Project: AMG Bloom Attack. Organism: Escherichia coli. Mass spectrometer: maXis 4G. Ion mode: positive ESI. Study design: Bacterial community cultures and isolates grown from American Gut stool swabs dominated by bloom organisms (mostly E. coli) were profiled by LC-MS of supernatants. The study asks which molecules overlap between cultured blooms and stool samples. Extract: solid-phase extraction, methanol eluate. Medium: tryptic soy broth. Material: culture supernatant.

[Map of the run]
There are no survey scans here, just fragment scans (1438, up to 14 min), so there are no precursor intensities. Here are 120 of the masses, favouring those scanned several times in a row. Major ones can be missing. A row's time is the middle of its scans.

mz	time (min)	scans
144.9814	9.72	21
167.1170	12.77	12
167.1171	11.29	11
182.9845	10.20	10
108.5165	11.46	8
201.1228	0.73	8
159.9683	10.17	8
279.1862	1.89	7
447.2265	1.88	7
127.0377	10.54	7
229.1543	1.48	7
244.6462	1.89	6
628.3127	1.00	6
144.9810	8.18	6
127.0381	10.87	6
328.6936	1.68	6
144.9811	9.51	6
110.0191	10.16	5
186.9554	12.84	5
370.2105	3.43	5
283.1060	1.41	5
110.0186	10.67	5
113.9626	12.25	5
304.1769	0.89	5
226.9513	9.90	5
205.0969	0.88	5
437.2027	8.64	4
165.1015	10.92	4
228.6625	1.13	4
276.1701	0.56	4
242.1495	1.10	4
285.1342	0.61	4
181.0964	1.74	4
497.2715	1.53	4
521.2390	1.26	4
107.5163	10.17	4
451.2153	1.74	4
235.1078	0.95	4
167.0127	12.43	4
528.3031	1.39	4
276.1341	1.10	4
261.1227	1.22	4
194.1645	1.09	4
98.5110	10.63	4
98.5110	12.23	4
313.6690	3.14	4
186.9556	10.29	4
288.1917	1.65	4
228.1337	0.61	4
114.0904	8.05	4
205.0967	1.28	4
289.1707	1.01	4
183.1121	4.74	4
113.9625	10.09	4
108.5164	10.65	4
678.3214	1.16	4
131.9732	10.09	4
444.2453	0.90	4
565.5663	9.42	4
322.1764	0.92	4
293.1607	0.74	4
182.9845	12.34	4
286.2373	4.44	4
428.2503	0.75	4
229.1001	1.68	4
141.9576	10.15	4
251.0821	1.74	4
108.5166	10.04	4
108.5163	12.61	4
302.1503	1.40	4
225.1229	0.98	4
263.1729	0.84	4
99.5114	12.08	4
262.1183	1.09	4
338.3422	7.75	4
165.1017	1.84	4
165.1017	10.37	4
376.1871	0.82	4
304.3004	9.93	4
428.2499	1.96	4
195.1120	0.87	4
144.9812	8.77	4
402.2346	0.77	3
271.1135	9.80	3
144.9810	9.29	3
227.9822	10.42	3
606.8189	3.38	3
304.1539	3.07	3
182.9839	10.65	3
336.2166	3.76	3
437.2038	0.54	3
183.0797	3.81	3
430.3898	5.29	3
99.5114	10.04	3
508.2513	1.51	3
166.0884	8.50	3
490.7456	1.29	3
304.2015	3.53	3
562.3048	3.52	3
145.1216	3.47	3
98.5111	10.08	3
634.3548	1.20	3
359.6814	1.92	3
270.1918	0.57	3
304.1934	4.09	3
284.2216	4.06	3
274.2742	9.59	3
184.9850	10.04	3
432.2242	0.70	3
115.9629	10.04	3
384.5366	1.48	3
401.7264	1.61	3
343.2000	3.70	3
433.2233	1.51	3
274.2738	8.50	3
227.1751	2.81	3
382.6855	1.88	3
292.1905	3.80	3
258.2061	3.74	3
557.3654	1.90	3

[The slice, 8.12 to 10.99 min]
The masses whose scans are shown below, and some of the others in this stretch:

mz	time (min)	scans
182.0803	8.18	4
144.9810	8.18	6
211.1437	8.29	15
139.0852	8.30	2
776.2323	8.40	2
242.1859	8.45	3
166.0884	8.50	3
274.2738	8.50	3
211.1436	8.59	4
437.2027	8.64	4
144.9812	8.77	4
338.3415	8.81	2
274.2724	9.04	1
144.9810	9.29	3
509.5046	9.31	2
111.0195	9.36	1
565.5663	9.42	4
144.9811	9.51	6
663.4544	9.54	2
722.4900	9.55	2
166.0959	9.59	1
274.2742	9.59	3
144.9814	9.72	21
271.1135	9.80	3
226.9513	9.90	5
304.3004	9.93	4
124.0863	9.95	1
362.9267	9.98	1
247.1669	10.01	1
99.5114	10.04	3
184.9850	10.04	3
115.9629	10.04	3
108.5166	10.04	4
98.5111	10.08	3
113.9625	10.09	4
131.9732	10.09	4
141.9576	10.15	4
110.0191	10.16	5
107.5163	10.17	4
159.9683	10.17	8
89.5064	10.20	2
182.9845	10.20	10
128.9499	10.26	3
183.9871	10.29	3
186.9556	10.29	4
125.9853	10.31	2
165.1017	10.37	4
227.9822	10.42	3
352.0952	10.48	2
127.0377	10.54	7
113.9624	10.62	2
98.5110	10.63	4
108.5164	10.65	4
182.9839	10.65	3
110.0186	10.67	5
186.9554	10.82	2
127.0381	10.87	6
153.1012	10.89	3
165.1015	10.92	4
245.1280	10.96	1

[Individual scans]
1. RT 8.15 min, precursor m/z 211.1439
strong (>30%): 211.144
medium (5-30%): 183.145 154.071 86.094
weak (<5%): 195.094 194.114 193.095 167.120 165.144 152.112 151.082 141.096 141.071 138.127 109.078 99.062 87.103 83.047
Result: C11H19N2O2+; most likely C11H18N2O2 as [M+H]+. No structure assigned.

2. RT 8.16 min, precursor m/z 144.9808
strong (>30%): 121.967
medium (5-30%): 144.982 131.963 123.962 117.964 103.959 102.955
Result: Reads as iron adduct ion (FeC3H7NO2+). A better scan would help confirm this. Estimated probability 0.93.

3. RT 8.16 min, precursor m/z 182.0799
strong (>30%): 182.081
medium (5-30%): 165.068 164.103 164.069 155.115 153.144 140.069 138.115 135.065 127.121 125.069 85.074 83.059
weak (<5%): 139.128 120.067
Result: Ion formula probably C9H12NO3+. A better scan would help confirm this.

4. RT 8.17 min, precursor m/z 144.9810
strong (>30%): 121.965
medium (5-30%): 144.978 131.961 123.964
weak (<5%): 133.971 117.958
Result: Reads as inorganic or metal-containing ion. Estimated probability 0.80.

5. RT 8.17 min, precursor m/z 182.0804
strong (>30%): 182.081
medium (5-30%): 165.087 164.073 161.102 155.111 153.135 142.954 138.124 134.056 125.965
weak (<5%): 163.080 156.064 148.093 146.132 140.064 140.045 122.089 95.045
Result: Ion formula C9H12NO3+; adduct and structure open. A better scan would help confirm this.

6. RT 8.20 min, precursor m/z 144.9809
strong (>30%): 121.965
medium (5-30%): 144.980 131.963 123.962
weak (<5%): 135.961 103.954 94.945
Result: Reads as inorganic or metal-containing ion. Estimated probability 0.80.

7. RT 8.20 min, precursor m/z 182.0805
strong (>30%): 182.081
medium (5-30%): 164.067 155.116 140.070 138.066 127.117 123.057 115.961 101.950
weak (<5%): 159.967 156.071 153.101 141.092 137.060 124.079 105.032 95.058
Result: Ion formula C9H12NO3+; adduct and structure open. A better scan would help confirm this.

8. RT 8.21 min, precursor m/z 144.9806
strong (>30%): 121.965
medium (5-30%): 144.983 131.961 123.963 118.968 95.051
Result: Ion formula probably C2H7ClO3P+. A better scan would help confirm this. Much of the strong signal is not assigned to this ion.

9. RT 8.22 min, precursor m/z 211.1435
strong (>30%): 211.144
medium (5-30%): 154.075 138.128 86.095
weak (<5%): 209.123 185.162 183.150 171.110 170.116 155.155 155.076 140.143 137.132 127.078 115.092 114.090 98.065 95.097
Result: [M+H]+ of C11H18N2O2; a weak lead is Cyclo(proline-leucine), CC(C)CC1NC(=O)C2CCCN2C1=O or something close to it. Estimated probability 0.60. Class: Carboxylic acids and derivatives.
Annotated peaks:
86.095 C5H12N+ (C6H7NO2 lost)
114.090 C6H12NO+ (C5H7NO lost)
137.132 C10H17+ (CH2N2O2 lost)
138.128 C9H16N+ (C2H3NO2 lost)
140.143 C9H18N+ (C2HNO2 lost)
170.116 C9H16NO2+ (C2H3N lost)
171.110 C8H15N2O2+ (C3H4 lost)
211.144 precursor
Structure candidates for C11H18N2O2 [M+H]+, most likely first:
Cyclo(proline-leucine), CC(C)CC1NC(=O)C2CCCN2C1=O 0.39
CCCCC1NC(=O)C2CCCN2C1=O 0.05
something else 0.56

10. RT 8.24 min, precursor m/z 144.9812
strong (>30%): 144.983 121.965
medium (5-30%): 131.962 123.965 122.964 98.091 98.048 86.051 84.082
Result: Reads as inorganic or metal-containing ion. Estimated probability 0.80.

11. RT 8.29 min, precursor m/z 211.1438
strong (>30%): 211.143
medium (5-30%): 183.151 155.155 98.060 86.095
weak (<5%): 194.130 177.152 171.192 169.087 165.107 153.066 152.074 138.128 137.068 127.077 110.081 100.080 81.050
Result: Ion formula C11H19N2O2+; adduct and structure open.

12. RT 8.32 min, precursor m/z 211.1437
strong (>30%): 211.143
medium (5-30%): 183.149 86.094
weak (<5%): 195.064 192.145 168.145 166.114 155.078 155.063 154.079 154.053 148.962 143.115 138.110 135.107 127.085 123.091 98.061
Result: Ion formula C11H19N2O2+; adduct and structure open. A better scan would help confirm this.

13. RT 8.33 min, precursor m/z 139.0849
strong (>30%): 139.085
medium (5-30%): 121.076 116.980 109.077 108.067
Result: C7H11N2O+; most likely C7H10N2O as [M+H]+. No structure assigned. Estimated probability 0.84.
Annotated peaks:
109.077 C6H9N2+ (CH2O lost)
121.076 C7H9N2+ (H2O lost)
139.085 precursor

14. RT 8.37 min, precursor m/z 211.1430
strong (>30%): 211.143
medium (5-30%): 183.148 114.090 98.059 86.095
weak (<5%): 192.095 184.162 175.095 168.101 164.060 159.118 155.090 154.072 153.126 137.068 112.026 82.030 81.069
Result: [M+H]+ of C11H18N2O2; a weak lead is Cyclo(proline-leucine), CC(C)CC1NC(=O)C2CCCN2C1=O or something close to it. Estimated probability 0.60. Class: Carboxylic acids and derivatives.
Annotated peaks:
81.069 C6H9+ (C5H10N2O2 lost)
86.095 C5H12N+ (C6H7NO2 lost)
98.059 C5H8NO+ (C6H11NO lost)
114.090 C6H12NO+ (C5H7NO lost)
153.126 C10H17O+ (CH2N2O lost)
168.101 C9H14NO2+ (C2H5N lost)
183.148 C10H19N2O+ (CO lost)
211.143 precursor
Structure candidates for C11H18N2O2 [M+H]+, most likely first:
Cyclo(proline-leucine), CC(C)CC1NC(=O)C2CCCN2C1=O 0.39
CCCCC1NC(=O)C2CCCN2C1=O 0.10
something else 0.51

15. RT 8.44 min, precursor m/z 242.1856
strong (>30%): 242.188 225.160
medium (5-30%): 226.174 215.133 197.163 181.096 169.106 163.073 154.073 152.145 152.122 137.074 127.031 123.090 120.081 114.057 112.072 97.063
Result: Neutral losses: CH3NO to 197.163. Formula candidates: C12H24N3O2+ 0.91. The first would be C12H23N3O2 as [M+H]+. If C12H24N3O2+: fragments: 225.160 C12H21N2O2+, 197.163 C11H21N2O+, 123.090 C7H11N2+, 120.081 C8H10N+.

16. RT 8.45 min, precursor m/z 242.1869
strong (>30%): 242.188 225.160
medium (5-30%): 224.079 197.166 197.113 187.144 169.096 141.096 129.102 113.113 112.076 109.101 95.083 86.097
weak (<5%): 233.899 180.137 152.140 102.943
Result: Neutral losses: NH3 to 225.160. Small ions: 109.101 C8H13+, 86.097 C5H12N+. Possible markers: 86.097 (leucine or isoleucine immonium).

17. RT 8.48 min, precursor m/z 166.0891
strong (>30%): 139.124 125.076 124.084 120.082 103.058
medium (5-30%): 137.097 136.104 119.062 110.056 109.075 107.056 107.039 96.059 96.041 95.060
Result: Neutral losses: CH2O2 to 120.082.

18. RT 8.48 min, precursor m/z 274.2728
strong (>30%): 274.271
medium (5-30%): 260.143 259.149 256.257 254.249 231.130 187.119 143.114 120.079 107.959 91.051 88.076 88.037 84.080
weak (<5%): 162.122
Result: Ion formula C16H36NO2+; adduct and structure open. A better scan would help confirm this.

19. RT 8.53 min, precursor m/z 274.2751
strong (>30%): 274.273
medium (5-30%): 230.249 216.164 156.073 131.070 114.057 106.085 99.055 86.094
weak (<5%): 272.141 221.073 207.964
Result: Ion formula probably C16H36NO2+. A better scan would help confirm this.

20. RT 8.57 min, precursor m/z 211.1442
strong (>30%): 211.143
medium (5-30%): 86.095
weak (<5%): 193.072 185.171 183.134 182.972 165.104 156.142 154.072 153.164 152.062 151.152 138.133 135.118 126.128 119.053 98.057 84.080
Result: Ion formula probably C11H19N2O2+.

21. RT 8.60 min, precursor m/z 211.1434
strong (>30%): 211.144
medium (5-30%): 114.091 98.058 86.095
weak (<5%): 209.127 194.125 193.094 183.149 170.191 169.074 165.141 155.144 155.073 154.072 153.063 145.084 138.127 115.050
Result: [M+H]+ of C11H18N2O2; a weak lead is Cyclo(proline-leucine), CC(C)CC1NC(=O)C2CCCN2C1=O or something close to it. Estimated probability 0.60. Class: Carboxylic acids and derivatives.
Annotated peaks:
86.095 C5H12N+ (C6H7NO2 lost)
98.058 C5H8NO+ (C6H11NO lost)
114.091 C6H12NO+ (C5H7NO lost)
115.050 C4H7N2O2+ (C7H12 lost)
138.127 C9H16N+ (C2H3NO2 lost)
183.149 C10H19N2O+ (CO lost)
211.144 precursor
Structure candidates for C11H18N2O2 [M+H]+, most likely first:
Cyclo(proline-leucine), CC(C)CC1NC(=O)C2CCCN2C1=O 0.39
CCCCC1NC(=O)C2CCCN2C1=O 0.04
something else 0.57

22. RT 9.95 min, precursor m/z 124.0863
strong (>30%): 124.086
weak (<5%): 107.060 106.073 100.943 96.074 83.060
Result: Ion formula C6H10N3+; adduct and structure open. Estimated probability 1.00.
Annotated peaks:
83.060 C4H7N2+ (C2H3N lost)
107.060 C6H7N2+ (NH3 lost)
124.086 precursor

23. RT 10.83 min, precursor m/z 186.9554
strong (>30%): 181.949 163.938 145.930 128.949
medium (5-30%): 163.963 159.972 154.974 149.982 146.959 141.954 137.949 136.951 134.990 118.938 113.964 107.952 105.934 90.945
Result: Reads as inorganic or metal-containing ion. Estimated probability 0.80.

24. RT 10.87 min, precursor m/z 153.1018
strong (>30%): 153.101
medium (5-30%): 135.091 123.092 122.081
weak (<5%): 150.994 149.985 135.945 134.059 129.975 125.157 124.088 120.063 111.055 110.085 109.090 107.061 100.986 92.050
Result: C8H13N2O+; most likely C8H12N2O as [M+H]+. No structure assigned. Estimated probability 0.89.
Annotated peaks:
92.050 C6H6N+ (C2H7NO lost)
107.061 C6H7N2+ (C2H6O lost)
111.055 C5H7N2O+ (C3H6 lost)
123.092 C7H11N2+ (CH2O lost)
135.091 C8H11N2+ (H2O lost)
153.101 precursor

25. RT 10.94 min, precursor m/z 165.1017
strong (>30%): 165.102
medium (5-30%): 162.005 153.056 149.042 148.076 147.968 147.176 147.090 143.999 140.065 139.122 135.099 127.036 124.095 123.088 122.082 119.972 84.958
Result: C9H13N2O+; most likely C9H12N2O as [M+H]+. No structure assigned.

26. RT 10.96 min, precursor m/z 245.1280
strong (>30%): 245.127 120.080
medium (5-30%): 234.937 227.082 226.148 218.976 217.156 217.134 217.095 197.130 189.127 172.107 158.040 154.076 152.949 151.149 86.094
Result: Ion formula C14H17N2O2+; adduct and structure open. Estimated probability 0.92. Class: Carboxylic acids and derivatives.
Annotated peaks:
86.094 C5H12N+ (C9H5NO2 lost)
120.080 C8H10N+ (C6H7NO2 lost)
189.127 C13H17O+ (CN2O lost)
217.095 C12H13N2O2+ (C2H4 lost)
217.134 C13H17N2O+ (CO lost)
245.127 precursor
Structure candidates for C14H16N2O2 [M+H]+, most likely first:
cyclo(L-Phe-D-Pro), O=C1NC(Cc2ccccc2)C(=O)N2CCCC12 0.25
something else 0.75

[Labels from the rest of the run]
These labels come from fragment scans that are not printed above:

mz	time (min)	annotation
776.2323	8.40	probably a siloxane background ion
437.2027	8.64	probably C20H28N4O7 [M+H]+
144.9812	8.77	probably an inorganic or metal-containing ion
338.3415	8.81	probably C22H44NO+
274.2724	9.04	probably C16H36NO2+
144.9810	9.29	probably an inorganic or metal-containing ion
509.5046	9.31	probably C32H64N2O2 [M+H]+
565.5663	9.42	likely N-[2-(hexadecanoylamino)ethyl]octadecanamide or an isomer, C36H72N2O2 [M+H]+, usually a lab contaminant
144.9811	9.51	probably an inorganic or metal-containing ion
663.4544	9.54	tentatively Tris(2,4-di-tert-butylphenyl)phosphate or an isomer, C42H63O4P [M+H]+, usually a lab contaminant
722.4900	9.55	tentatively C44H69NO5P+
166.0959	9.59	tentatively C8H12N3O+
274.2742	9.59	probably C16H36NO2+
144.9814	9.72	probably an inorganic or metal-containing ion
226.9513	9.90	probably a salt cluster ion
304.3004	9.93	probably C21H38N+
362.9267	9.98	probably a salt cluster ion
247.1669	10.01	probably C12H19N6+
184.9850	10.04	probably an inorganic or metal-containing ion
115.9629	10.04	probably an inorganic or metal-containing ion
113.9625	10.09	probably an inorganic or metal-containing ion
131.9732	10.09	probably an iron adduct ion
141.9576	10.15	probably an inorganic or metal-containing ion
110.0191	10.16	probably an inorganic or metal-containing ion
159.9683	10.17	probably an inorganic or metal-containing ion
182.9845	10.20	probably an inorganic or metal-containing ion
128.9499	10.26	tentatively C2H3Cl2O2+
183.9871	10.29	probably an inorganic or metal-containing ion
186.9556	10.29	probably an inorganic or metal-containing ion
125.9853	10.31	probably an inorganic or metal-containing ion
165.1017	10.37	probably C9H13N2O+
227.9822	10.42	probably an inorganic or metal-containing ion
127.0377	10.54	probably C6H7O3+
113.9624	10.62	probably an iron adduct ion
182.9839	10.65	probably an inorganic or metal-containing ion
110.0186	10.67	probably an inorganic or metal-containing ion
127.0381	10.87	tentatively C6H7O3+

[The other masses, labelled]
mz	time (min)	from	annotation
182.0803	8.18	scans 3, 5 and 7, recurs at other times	tentatively C9H12NO3+ (perhaps background, or a peak's tail)
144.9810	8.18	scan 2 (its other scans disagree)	probably an iron adduct ion
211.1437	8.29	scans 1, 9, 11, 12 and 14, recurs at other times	tentatively Cyclo(proline-leucine) or an isomer, C11H18N2O2 [M+H]+ (perhaps background, or a peak's tail)
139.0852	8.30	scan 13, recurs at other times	probably C7H10N2O [M+H]+ (perhaps background, or a peak's tail)
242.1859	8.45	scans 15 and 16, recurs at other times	unassigned (perhaps background, or a peak's tail)
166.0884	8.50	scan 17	unassigned
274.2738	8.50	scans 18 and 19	probably C16H36NO2+
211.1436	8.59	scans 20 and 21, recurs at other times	tentatively Cyclo(proline-leucine) or an isomer, C11H18N2O2 [M+H]+ (perhaps background, or a peak's tail)
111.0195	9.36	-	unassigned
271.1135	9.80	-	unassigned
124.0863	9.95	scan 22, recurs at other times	C6H10N3+ (perhaps background, or a peak's tail)
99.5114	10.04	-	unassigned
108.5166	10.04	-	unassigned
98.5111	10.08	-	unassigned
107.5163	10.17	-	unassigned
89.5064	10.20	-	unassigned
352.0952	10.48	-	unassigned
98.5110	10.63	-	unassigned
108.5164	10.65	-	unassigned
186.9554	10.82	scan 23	probably an inorganic or metal-containing ion
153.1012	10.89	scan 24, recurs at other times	probably C8H12N2O [M+H]+ (perhaps background, or a peak's tail)
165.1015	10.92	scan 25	probably C9H12N2O [M+H]+
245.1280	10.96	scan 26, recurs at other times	C14H17N2O2+ (perhaps background, or a peak's tail)